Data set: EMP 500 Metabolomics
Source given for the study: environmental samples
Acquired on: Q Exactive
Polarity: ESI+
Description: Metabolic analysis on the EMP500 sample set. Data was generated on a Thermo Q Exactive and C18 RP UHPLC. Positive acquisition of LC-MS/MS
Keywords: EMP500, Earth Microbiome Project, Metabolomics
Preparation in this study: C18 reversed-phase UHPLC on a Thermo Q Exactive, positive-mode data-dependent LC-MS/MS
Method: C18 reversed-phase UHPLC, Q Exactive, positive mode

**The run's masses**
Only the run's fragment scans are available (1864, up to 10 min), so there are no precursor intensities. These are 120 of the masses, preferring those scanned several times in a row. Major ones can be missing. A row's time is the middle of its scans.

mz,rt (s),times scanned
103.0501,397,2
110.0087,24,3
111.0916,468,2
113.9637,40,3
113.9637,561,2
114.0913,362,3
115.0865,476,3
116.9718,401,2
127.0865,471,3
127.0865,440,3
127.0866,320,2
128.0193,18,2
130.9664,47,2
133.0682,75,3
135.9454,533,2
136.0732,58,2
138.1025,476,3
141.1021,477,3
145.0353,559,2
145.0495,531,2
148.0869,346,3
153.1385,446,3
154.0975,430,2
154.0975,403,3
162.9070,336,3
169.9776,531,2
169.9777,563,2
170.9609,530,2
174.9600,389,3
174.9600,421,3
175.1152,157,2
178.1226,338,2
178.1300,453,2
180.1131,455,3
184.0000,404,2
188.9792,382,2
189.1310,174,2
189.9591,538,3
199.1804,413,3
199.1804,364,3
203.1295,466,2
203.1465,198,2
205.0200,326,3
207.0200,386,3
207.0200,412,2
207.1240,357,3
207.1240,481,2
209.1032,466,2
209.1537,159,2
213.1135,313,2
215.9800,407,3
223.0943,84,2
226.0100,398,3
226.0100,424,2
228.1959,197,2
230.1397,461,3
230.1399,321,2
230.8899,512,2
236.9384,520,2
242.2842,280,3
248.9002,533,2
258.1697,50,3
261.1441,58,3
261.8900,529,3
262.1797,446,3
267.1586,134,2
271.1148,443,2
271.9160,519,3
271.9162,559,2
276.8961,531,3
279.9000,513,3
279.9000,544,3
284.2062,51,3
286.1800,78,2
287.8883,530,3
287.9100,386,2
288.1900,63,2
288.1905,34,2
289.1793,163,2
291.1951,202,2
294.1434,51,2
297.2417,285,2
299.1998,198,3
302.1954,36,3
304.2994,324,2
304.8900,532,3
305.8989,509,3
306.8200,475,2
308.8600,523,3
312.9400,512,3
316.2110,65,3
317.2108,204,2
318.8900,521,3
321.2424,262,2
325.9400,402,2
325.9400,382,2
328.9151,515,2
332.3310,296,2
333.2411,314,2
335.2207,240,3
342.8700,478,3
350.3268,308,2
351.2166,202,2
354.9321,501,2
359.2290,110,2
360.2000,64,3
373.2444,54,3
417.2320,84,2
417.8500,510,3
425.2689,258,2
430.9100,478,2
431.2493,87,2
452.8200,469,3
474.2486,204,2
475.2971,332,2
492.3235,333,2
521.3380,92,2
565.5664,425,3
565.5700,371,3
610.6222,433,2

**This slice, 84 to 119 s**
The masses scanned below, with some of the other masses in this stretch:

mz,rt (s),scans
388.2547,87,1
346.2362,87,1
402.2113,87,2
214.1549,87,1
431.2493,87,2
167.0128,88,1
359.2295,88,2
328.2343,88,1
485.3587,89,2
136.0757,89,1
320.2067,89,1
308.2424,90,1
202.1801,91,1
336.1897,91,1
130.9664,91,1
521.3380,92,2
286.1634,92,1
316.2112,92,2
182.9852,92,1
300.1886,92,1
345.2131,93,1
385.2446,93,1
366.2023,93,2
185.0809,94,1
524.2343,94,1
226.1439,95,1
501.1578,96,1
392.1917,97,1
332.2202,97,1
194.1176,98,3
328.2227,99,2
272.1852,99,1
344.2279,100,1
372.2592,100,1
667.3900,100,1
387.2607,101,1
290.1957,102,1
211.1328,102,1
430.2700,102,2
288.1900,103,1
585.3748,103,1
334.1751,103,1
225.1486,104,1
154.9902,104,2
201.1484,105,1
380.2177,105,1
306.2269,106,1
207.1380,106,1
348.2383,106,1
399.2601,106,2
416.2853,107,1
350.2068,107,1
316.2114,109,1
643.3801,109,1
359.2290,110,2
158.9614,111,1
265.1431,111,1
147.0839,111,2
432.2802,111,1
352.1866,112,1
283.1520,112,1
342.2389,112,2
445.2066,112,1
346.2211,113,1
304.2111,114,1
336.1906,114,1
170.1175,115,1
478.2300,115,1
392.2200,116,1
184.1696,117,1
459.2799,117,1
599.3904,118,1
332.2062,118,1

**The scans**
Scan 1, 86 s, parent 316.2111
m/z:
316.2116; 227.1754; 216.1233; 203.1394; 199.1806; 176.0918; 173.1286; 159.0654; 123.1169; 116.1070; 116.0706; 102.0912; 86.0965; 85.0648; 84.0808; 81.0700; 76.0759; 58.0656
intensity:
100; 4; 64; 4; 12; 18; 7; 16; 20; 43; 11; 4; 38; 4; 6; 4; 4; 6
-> [M+H]+ of C16H29NO5; best candidate, uncertain: COC(=O)CCC(=O)OCCN1C(C)(C)CC(O)CC1(C)C. Confidence 0.65.
Peak assignments:
  316.2116: C16H30NO5+ (precursor)
  216.1233: C10H18NO4+
  176.0918: C7H14NO4+
  159.0654: C7H11O4+
  123.1169: C9H15+
  116.1070: C6H14NO+
  116.0706: C5H10NO2+
  102.0912: C5H12NO+
  86.0965: C5H12N+
  85.0648: C5H9O+
  84.0808: C5H10N+
  81.0700: C6H9+
  76.0759: C3H10NO+
  58.0656: C3H8N+
Structure candidates for C16H29NO5 [M+H]+, most likely first:
  65% COC(=O)CCC(=O)OCCN1C(C)(C)CC(O)CC1(C)C
  7% C=C(CC(=O)OC)OOCCN1C(C)(C)CC(O)CC1(C)C
  3% COC(=O)CCC(=O)OCCN1C(C)(C)CCC(O)C1(C)C
  25% other

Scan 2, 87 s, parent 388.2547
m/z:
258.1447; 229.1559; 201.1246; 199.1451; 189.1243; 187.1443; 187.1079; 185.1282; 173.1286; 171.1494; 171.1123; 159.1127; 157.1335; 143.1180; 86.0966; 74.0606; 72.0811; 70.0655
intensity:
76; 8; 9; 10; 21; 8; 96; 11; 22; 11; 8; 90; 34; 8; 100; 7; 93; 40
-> Tentative composition C17H34N5O5+. Confidence 0.76.
Peak assignments:
  258.1447: C11H20N3O4+
  229.1559: C11H21N2O3+
  201.1246: C9H17N2O3+
  199.1451: C10H19N2O2+
  189.1243: C8H17N2O3+
  187.1443: C9H19N2O2+
  187.1079: C8H15N2O3+
  185.1282: C9H17N2O2+
  173.1286: C8H17N2O2+
  171.1494: C9H19N2O+
  171.1123: C8H15N2O2+
  159.1127: C7H15N2O2+
  157.1335: C8H17N2O+
  143.1180: C7H15N2O+
  86.0966: C5H12N+
  74.0606: C3H8NO+
  72.0811: C4H10N+
  70.0655: C4H8N+
Structure candidates, most likely first:
  8% CC(C)CC(NC(=O)C(C)NC(=O)C(NC(=O)C(N)CO)C(C)C)C(N)=O as [M+H]+ (in silico)
  5% CCC(C)C1NC(=O)C(C)NC(=O)C(C(C)C)NC(=O)C(CO)NC1=O as [M+NH4]+ (in silico)
  87% other

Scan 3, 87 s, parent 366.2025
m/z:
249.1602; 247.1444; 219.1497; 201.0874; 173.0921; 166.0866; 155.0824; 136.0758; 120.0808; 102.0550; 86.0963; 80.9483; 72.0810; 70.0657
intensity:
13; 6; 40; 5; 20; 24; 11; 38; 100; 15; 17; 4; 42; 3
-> [M+H]+ of C18H27N3O5; a weak lead is Val-Phe-Thr, CC(C)C(N)C(=O)NC(Cc1ccccc1)C(=O)NC(C(=O)O)C(C)O or something close to it. Confidence 0.68.
Peak assignments:
  249.1602: C14H21N2O2+
  247.1444: C14H19N2O2+
  219.1497: C13H19N2O+
  201.0874: C8H13N2O4+
  173.0921: C7H13N2O3+
  166.0866: C9H12NO2+
  155.0824: C7H11N2O2+
  136.0758: C8H10NO+
  120.0808: C8H10N+
  102.0550: C4H8NO2+
  86.0963: C5H12N+
  72.0810: C4H10N+

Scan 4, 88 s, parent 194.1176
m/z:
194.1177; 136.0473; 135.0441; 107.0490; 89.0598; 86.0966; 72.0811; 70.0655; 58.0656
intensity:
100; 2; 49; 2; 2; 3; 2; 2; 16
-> Ion C11H16NO2+, likely [M]+ of C11H16NO2; structure open. Confidence 0.87.
Peak assignments:
  194.1177: C11H16NO2+ (precursor)
  135.0441: C8H7O2+ (loss of C3H9N)
  86.0966: C5H12N+
  72.0811: C4H10N+
  58.0656: C3H8N+
Structure candidates for C11H16NO2 [M]+, most likely first:
  57% (4-carboxyphenyl)methyl-trimethylazanium, C[N+](C)(C)Cc1ccc(C(=O)O)cc1
  6% (3-carboxyphenyl)methyl-trimethylazanium, C[N+](C)(C)Cc1cccc(C(=O)O)c1
  37% other

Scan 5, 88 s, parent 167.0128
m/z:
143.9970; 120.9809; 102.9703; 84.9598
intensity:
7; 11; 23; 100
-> Likely inorganic or metal-containing ion. Confidence 0.80.

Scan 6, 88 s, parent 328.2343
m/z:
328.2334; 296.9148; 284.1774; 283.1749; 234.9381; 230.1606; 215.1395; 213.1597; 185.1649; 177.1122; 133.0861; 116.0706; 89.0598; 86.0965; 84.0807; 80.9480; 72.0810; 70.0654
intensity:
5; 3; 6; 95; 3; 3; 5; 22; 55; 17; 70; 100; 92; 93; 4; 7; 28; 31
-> Tentative composition C14H34NO7+. This scan alone may not settle the call. Confidence 0.77.
Peak assignments:
  328.2334: C14H34NO7+ (precursor)
  283.1749: C12H27O7+ (loss of C2H7N)
  177.1122: C8H17O4+
  133.0861: C6H13O3+
  89.0598: C4H9O2+

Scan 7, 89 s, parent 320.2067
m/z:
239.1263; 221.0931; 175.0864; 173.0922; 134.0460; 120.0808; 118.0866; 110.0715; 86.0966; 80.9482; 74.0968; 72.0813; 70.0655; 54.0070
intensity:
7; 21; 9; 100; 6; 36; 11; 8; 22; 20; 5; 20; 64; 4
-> Fragments with one fitting formula: 120.0808 C8H10N+, 118.0866 C5H12NO2+, 86.0966 C5H12N+, 74.0968 C4H12N+, 72.0813 C4H10N+, 70.0655 C4H8N+. Commonly read as 120.0808 (phenylalanine immonium), 86.0966 (leucine or isoleucine immonium), 70.0655 (proline immonium), though other structures fit.

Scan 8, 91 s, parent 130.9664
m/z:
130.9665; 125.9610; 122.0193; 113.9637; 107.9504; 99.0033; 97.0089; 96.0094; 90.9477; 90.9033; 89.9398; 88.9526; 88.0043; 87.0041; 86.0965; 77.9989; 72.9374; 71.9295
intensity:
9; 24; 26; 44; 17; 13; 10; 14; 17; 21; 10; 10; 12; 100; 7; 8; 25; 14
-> Probably not a sample metabolite as such: iron adduct ion, FeC2H5NO2+. Confidence 0.97.

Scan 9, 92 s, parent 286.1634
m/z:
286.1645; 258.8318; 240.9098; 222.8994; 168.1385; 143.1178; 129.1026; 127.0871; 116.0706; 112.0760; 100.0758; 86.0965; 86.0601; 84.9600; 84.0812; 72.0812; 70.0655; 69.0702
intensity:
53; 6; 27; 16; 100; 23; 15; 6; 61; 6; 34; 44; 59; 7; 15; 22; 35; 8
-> Tentative composition C14H24NO5+. This scan alone may not settle the call. Confidence 0.85.
Peak assignments:
  286.1645: C14H24NO5+ (precursor)
  168.1385: C10H18NO+
  116.0706: C5H10NO2+
  112.0760: C6H10NO+
  100.0758: C5H10NO+
  86.0965: C5H12N+
  86.0601: C4H8NO+
  84.0812: C5H10N+
  72.0812: C4H10N+
  70.0655: C4H8N+
  69.0702: C5H9+

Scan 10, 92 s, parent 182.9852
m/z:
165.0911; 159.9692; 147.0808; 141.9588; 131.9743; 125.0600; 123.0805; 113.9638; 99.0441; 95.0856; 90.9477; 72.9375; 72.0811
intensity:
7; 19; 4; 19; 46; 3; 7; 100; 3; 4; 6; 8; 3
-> Likely inorganic or metal-containing ion. Confidence 0.80.

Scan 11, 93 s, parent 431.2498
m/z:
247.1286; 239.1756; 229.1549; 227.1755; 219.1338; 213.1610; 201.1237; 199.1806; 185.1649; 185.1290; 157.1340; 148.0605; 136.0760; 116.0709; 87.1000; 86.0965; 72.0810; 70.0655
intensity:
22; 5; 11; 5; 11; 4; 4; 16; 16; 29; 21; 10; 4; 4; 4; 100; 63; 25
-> Ion C19H35N4O7+, likely [M+H]+ of C19H34N4O7; structure open. Confidence 0.85.
Peak assignments:
  247.1286: C10H19N2O5+
  239.1756: C13H23N2O2+
  229.1549: C11H21N2O3+
  227.1755: C12H23N2O2+
  219.1338: C9H19N2O4+
  213.1610: C11H21N2O2+
  201.1237: C9H17N2O3+
  199.1806: C11H23N2O+
  185.1649: C10H21N2O+
  185.1290: C9H17N2O2+
  157.1340: C8H17N2O+
  148.0605: C5H10NO4+
  136.0760: C8H10NO+
  116.0709: C5H10NO2+
  86.0965: C5H12N+
  72.0810: C4H10N+
  70.0655: C4H8N+

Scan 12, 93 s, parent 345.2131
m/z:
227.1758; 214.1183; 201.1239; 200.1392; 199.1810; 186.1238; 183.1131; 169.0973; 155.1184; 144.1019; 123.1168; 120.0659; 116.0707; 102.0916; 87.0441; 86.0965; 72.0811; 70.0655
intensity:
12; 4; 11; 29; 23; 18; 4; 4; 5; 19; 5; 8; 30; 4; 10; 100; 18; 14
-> Ion C15H29N4O5+, likely [M+H]+ of C15H28N4O5; structure open. Confidence 0.81.
Peak assignments:
  227.1758: C12H23N2O2+
  201.1239: C9H17N2O3+
  200.1392: C9H18N3O2+
  199.1810: C11H23N2O+
  186.1238: C8H16N3O2+
  183.1131: C9H15N2O2+
  155.1184: C8H15N2O+
  144.1019: C7H14NO2+
  123.1168: C9H15+
  120.0659: C4H10NO3+
  116.0707: C5H10NO2+
  102.0916: C5H12NO+
  87.0441: C4H7O2+
  86.0965: C5H12N+
  72.0811: C4H10N+
  70.0655: C4H8N+

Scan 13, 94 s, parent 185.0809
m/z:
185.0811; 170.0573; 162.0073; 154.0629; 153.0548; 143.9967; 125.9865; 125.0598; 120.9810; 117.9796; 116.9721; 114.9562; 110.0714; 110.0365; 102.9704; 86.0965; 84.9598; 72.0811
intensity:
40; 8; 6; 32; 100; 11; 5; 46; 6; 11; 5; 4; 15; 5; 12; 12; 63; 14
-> Neutral losses: CH4O to 153.0548, C2H4O2 to 125.0598. Fragments with one fitting formula: 153.0548 C8H9O3+.

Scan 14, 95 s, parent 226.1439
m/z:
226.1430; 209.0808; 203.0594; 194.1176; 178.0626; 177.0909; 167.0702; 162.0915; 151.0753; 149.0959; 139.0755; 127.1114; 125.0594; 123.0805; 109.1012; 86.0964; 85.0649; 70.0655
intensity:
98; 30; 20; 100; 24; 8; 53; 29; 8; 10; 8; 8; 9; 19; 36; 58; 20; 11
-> Tentative composition C12H20NO3+. Confidence 0.83.
Peak assignments:
  226.1430: C12H20NO3+ (precursor)
  194.1176: C11H16NO2+ (loss of CH4O)
  177.0909: C11H13O2+
  167.0702: C9H11O3+ (loss of C3H9N)
  162.0915: C10H12NO+
  151.0753: C9H11O2+ (loss of C3H9NO)
  149.0959: C10H13O+ (loss of C2H7NO2)
  139.0755: C8H11O2+ (loss of C4H9NO)
  127.1114: C8H15O+ (loss of C4H5NO2)
  125.0594: C7H9O2+
  123.0805: C8H11O+
  109.1012: C8H13+
  86.0964: C5H12N+
  85.0649: C5H9O+
  70.0655: C4H8N+

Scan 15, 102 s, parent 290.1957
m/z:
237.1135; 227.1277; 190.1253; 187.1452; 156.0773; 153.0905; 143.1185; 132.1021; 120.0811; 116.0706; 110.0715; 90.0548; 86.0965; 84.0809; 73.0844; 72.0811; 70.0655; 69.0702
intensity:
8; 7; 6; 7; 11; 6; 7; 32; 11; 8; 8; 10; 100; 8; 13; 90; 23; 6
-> Tentative composition C14H28NO5+. Confidence 0.57.
Peak assignments:
  227.1277: C12H19O4+
  153.0905: C9H13O2+
  132.1021: C6H14NO2+
  120.0811: C8H10N+
  116.0706: C5H10NO2+
  90.0548: C3H8NO2+
  86.0965: C5H12N+
  84.0809: C5H10N+
  72.0811: C4H10N+
  70.0655: C4H8N+
  69.0702: C5H9+

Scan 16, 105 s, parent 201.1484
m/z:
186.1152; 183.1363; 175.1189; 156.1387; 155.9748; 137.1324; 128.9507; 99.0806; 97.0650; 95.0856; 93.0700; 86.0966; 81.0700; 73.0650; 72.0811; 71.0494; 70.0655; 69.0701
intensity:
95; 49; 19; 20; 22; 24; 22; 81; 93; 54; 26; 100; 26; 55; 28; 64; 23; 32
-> Neutral losses: CH2O2 + H2O to 137.1324. Fragments with one fitting formula: 156.1387 C9H18NO+, 137.1324 C10H17+, 99.0806 C6H11O+, 97.0650 C6H9O+, 95.0856 C7H11+, 81.0700 C6H9+, 73.0650 C4H9O+, 71.0494 C4H7O+, 69.0701 C5H9+.

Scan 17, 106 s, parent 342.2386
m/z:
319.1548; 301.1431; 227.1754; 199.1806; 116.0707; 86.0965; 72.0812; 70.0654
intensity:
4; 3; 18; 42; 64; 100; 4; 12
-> [M+H]+ of C17H31N3O4; a weak lead is Ile-Ile-Pro, CCC(C)C(N)C(=O)NC(C(=O)N1CCCC1C(=O)O)C(C)CC or something close to it. Confidence 0.53.
Peak assignments:
  227.1754: C12H23N2O2+
  199.1806: C11H23N2O+
  116.0707: C5H10NO2+
  86.0965: C5H12N+
  70.0654: C4H8N+
Structure candidates for C17H31N3O4 [M+H]+, most likely first:
  25% Ile-Ile-Pro, CCC(C)C(N)C(=O)NC(C(=O)N1CCCC1C(=O)O)C(C)CC
  8% Ile-Leu-Pro, CCC(C)C(N)C(=O)NC(CC(C)C)C(=O)N1CCCC1C(=O)O
  5% Leu-Ile-Pro, CCC(C)C(NC(=O)C(N)CC(C)C)C(=O)N1CCCC1C(=O)O
  5% Leu-Leu-Pro, CC(C)CC(N)C(=O)NC(CC(C)C)C(=O)N1CCCC1C(=O)O
  57% other

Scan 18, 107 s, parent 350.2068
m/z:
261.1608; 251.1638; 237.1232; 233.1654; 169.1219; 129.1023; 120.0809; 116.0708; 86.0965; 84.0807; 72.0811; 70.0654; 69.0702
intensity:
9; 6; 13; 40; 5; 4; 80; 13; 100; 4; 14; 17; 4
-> [M+H]+ of C18H27N3O4; a weak lead is Phe-Ile-Ala, CCC(C)C(NC(=O)C(N)Cc1ccccc1)C(=O)NC(C)C(=O)O or something close to it. Confidence 0.52.
Peak assignments:
  261.1608: C15H21N2O2+ (loss of C3H7NO2)
  251.1638: C15H23O3+ (loss of C3H5N3O)
  237.1232: C12H17N2O3+
  233.1654: C14H21N2O+
  169.1219: C10H17O2+
  129.1023: C6H13N2O+
  120.0809: C8H10N+
  116.0708: C5H10NO2+
  86.0965: C5H12N+
  84.0807: C5H10N+
  72.0811: C4H10N+
  70.0654: C4H8N+
Structure candidates for C18H27N3O4 [M+H]+, most likely first:
  6% Phe-Ile-Ala, CCC(C)C(NC(=O)C(N)Cc1ccccc1)C(=O)NC(C)C(=O)O
  6% Leu-Phe-Ala, CC(C)CC(N)C(=O)NC(Cc1ccccc1)C(=O)NC(C)C(=O)O
  4% Ile-Phe-Ala, CCC(C)C(N)C(=O)NC(Cc1ccccc1)C(=O)NC(C)C(=O)O
  3% Phe-Ala-Ile, CCC(C)C(NC(=O)C(C)NC(=O)C(N)Cc1ccccc1)C(=O)O
  81% other

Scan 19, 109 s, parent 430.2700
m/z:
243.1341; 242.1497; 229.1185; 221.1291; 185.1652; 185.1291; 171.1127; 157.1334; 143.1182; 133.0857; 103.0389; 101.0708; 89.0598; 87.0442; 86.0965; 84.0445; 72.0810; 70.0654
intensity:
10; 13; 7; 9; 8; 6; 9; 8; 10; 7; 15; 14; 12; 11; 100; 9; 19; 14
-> Fragments with one fitting formula: 143.1182 C7H15N2O+, 103.0389 C4H7O3+, 101.0708 C4H9N2O+, 89.0598 C4H9O2+, 87.0442 C4H7O2+, 86.0965 C5H12N+, 84.0445 C4H6NO+, 72.0810 C4H10N+, 70.0654 C4H8N+. Commonly read as 86.0965 (leucine or isoleucine immonium), though other structures fit. Tentative formulas, best first: C24H36N3O4+, score 0.39.

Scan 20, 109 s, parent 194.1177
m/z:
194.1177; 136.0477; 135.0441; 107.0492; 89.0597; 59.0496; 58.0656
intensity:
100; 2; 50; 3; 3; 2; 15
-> Ion C11H16NO2+, likely [M]+ of C11H16NO2; structure open. Confidence 0.88.
Peak assignments:
  194.1177: C11H16NO2+ (precursor)
  135.0441: C8H7O2+ (loss of C3H9N)
  107.0492: C7H7O+ (loss of C4H9NO)
  58.0656: C3H8N+
Structure candidates for C11H16NO2 [M]+, most likely first:
  57% (4-carboxyphenyl)methyl-trimethylazanium, C[N+](C)(C)Cc1ccc(C(=O)O)cc1
  6% (3-carboxyphenyl)methyl-trimethylazanium, C[N+](C)(C)Cc1cccc(C(=O)O)c1
  37% other

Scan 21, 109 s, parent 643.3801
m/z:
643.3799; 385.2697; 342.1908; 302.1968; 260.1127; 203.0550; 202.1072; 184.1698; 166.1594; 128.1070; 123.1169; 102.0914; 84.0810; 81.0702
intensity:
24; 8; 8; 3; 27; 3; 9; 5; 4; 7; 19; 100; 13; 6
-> Fragments with one fitting formula: 123.1169 C9H15+, 84.0810 C5H10N+, 81.0702 C6H9+. Tentative formulas, best first: C32H55N2O11+, score 0.12.

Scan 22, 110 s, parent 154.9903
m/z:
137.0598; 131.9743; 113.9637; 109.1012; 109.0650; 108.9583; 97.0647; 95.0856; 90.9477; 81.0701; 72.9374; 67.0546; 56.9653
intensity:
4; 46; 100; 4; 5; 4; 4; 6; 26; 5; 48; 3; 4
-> Likely inorganic or metal-containing ion. Confidence 0.80.

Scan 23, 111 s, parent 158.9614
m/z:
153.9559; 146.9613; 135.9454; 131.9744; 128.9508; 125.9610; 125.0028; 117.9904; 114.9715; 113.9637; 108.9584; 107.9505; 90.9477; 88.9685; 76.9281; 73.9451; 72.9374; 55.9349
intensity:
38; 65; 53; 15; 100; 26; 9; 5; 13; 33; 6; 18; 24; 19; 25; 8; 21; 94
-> Likely salt cluster ion. Confidence 0.80.

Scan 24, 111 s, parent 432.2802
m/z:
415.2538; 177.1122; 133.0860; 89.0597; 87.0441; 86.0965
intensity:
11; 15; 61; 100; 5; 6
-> Likely Nonaethylene glycol, OCCOCCOCCOCCOCCOCCOCCOCCOCCO (C18H38O10, [M+NH4]+). Confidence 0.88.
Peak assignments:
  415.2538: C18H39O10+ (loss of NH3)
  177.1122: C8H17O4+ (*CCOCCOCCOCCO)
  133.0860: C6H13O3+ (*CCOCCOCCO)
  89.0597: C4H9O2+ (*CCOCCO)
  87.0441: C4H7O2+
Structure candidates for C18H38O10 [M+NH4]+, most likely first:
  88% Nonaethylene glycol, OCCOCCOCCOCCOCCOCCOCCOCCOCCO
  12% other

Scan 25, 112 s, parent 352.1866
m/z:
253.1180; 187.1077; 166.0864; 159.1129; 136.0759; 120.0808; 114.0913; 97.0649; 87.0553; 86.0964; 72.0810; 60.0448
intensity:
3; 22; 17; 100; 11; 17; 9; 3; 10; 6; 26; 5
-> [M+H]+ of C17H25N3O5; a weak lead is Val-Ser-Phe, CC(C)C(N)C(=O)NC(CO)C(=O)NC(Cc1ccccc1)C(=O)O or something close to it. Confidence 0.68.
Peak assignments:
  187.1077: C8H15N2O3+
  166.0864: C9H12NO2+
  159.1129: C7H15N2O2+
  136.0759: C8H10NO+
  120.0808: C8H10N+
  114.0913: C6H12NO+
  87.0553: C3H7N2O+
  86.0964: C5H12N+
  72.0810: C4H10N+
  60.0448: C2H6NO+

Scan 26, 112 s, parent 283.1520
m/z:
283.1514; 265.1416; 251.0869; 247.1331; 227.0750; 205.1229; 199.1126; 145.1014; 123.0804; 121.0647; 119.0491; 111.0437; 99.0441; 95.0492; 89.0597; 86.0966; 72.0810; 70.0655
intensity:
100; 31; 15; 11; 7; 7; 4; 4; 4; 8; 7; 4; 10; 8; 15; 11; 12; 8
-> Neutral losses: H2O to 265.1416. Fragments with one fitting formula: 145.1014 C11H13+, 89.0597 C4H9O2+, 86.0966 C5H12N+, 72.0810 C4H10N+, 70.0655 C4H8N+. Commonly read as 89.0597 (polyethylene glycol unit), 86.0966 (leucine or isoleucine immonium), 70.0655 (proline immonium), though other structures fit.

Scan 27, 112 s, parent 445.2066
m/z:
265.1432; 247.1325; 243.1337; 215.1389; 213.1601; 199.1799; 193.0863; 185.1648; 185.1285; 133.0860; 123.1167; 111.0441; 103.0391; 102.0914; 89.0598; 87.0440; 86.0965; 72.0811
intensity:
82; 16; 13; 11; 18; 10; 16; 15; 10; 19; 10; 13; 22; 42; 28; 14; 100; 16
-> Neutral losses: C6H12O6 to 265.1432. Fragments with one fitting formula: 123.1167 C9H15+, 103.0391 C4H7O3+, 89.0598 C4H9O2+, 87.0440 C4H7O2+, 86.0965 C5H12N+, 72.0811 C4H10N+. Commonly read as 89.0598 (polyethylene glycol unit), 86.0965 (leucine or isoleucine immonium), though other structures fit.

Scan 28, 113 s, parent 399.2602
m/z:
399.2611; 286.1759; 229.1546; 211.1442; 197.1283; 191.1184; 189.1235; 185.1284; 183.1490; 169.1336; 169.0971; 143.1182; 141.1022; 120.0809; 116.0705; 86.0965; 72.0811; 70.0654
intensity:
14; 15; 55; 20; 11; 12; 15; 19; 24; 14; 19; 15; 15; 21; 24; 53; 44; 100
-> [M+H]+ of C19H34N4O5; a weak lead is CCC(C)C(NC(=O)C1CCCN1C(=O)C(NC(=O)C(C)N)C(C)C)C(=O)O or something close to it. Confidence 0.51.
Peak assignments:
  399.2611: C19H35N4O5+ (precursor)
  286.1759: C13H24N3O4+
  229.1546: C11H21N2O3+
  211.1442: C11H19N2O2+
  197.1283: C10H17N2O2+
  191.1184: C11H15N2O+
  189.1235: C8H17N2O3+
  185.1284: C9H17N2O2+
  183.1490: C10H19N2O+
  169.1336: C9H17N2O+
  169.0971: C8H13N2O2+
  143.1182: C7H15N2O+
  141.1022: C7H13N2O+
  120.0809: C8H10N+
  116.0705: C5H10NO2+
  86.0965: C5H12N+
  72.0811: C4H10N+
  70.0654: C4H8N+
Structure candidates for C19H34N4O5 [M+H]+, most likely first:
  13% CCC(C)C(NC(=O)C1CCCN1C(=O)C(NC(=O)C(C)N)C(C)C)C(=O)O
  3% CC(C)CC(NC(=O)C(C)NC(=O)C(N)C(C)C)C(=O)N1CCCC1C(=O)O (in silico)
  84% other

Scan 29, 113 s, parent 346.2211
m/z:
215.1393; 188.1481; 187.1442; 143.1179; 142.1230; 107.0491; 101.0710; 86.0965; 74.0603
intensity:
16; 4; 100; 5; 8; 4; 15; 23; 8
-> Tentative composition C17H32NO6+. This scan alone may not settle the call. Much of the strong signal is not assigned to this ion.

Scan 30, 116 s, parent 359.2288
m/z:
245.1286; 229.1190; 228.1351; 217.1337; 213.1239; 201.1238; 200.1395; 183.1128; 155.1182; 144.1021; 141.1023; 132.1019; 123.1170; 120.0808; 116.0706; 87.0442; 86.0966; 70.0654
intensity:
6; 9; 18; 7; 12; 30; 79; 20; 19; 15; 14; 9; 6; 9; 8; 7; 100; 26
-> [M+H]+ of C16H30N4O5; a weak lead is Asn-Leu-Ile, CCC(C)C(NC(=O)C(CC(C)C)NC(=O)C(N)CC(N)=O)C(=O)O or something close to it. Confidence 0.52. Class: Polypeptides.
Peak assignments:
  245.1286: C14H17N2O2+
  229.1190: C10H17N2O4+
  228.1351: C10H18N3O3+
  217.1337: C13H17N2O+
  213.1239: C10H17N2O3+
  201.1238: C9H17N2O3+
  200.1395: C9H18N3O2+
  183.1128: C9H15N2O2+
  155.1182: C8H15N2O+
  144.1021: C7H14NO2+
  141.1023: C7H13N2O+
  132.1019: C6H14NO2+
  123.1170: C9H15+
  120.0808: C8H10N+
  116.0706: C5H10NO2+
  87.0442: C4H7O2+
  86.0966: C5H12N+
  70.0654: C4H8N+

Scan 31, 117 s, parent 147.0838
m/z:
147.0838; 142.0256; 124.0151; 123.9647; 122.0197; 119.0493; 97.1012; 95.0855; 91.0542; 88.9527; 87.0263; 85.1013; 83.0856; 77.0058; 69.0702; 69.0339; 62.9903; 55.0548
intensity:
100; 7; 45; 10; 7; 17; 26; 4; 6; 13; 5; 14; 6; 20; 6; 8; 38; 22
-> Ion C7H15OS+, likely [M+H]+ of C7H14OS; structure open. Confidence 0.80.
Peak assignments:
  147.0838: C7H15OS+ (precursor)
  97.1012: C7H13+ (loss of H2OS)
  95.0855: C7H11+
  87.0263: C4H7S+ (loss of C3H8O)
  85.1013: C6H13+ (loss of CH2OS)
  83.0856: C6H11+ (loss of CH4OS)
  77.0058: C2H5OS+ (loss of C5H10)
  69.0702: C5H9+ (loss of C2H6OS)
  69.0339: C4H5O+
  62.9903: CH3OS+ (loss of C6H12)
  55.0548: C4H7+ (loss of C3H8OS)

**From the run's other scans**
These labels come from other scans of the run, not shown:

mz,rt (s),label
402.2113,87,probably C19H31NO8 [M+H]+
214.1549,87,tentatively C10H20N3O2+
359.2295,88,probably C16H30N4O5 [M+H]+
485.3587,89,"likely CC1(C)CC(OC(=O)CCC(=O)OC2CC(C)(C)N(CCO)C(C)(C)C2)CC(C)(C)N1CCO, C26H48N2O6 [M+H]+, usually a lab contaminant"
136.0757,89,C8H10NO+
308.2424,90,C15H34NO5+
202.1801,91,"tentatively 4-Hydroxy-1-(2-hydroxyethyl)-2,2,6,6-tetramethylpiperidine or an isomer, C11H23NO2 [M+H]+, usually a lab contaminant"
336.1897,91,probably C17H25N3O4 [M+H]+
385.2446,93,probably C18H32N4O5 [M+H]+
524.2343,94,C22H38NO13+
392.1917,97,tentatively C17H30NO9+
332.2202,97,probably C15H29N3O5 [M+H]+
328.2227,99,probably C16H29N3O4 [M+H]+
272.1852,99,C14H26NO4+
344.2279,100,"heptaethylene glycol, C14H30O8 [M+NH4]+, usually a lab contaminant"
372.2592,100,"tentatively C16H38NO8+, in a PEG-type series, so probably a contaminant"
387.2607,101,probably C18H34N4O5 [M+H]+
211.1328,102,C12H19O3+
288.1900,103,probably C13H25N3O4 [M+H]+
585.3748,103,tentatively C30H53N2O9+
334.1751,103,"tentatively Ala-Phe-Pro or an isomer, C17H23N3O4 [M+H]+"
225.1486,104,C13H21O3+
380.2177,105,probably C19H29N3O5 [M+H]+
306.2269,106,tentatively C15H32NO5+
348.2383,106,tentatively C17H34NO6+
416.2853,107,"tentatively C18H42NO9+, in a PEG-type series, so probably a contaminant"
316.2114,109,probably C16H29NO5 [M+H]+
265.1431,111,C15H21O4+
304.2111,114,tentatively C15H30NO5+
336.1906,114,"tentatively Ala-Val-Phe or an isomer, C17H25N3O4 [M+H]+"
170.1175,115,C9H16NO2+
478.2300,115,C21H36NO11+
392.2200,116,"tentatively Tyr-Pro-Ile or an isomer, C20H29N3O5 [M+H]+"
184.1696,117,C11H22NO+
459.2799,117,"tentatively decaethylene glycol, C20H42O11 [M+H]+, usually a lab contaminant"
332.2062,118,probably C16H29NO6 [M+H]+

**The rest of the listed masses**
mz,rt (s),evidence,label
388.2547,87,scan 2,tentatively C17H34N5O5+
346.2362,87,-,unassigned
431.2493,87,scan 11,probably C19H34N4O7 [M+H]+
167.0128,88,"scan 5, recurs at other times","probably an inorganic or metal-containing ion (perhaps background, or a peak's tail)"
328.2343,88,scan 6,"tentatively C14H34NO7+, in a PEG-type series, so probably a contaminant"
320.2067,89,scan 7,unassigned
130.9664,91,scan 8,probably an iron adduct ion
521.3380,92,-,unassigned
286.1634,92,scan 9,tentatively C14H24NO5+
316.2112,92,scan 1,"tentatively COC(=O)CCC(=O)OCCN1C(C)(C)CC(O)CC1(C)C, C16H29NO5 [M+H]+, usually a lab contaminant"
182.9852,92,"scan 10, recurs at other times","probably an inorganic or metal-containing ion (perhaps background, or a peak's tail)"
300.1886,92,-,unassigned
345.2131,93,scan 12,probably C15H28N4O5 [M+H]+
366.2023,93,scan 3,"tentatively Val-Phe-Thr or an isomer, C18H27N3O5 [M+H]+"
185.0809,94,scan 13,unassigned
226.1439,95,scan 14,tentatively C12H20NO3+
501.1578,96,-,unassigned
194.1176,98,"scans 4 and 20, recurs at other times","probably C11H16NO2 [M]+ (perhaps background, or a peak's tail)"
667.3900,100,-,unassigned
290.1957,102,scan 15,tentatively C14H28NO5+
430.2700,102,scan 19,unassigned
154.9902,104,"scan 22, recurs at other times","probably an inorganic or metal-containing ion (perhaps background, or a peak's tail)"
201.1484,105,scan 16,unassigned
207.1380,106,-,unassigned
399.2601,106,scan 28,"tentatively CCC(C)C(NC(=O)C1CCCN1C(=O)C(NC(=O)C(C)N)C(C)C)C(=O)O or an isomer, C19H34N4O5 [M+H]+"
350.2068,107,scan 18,"tentatively Phe-Ile-Ala or an isomer, C18H27N3O4 [M+H]+"
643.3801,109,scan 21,unassigned
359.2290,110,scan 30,"tentatively Asn-Leu-Ile or an isomer, C16H30N4O5 [M+H]+"
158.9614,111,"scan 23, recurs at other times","probably a salt cluster ion (perhaps background, or a peak's tail)"
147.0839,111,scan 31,probably C7H14OS [M+H]+
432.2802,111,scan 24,"likely Nonaethylene glycol, C18H38O10 [M+NH4]+, usually a lab contaminant"
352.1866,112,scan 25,"tentatively Val-Ser-Phe or an isomer, C17H25N3O5 [M+H]+"
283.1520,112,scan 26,unassigned
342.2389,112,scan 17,"tentatively Ile-Ile-Pro or an isomer, C17H31N3O4 [M+H]+"
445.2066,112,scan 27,unassigned
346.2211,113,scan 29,tentatively C17H32NO6+ (the spectrum may be mixed)
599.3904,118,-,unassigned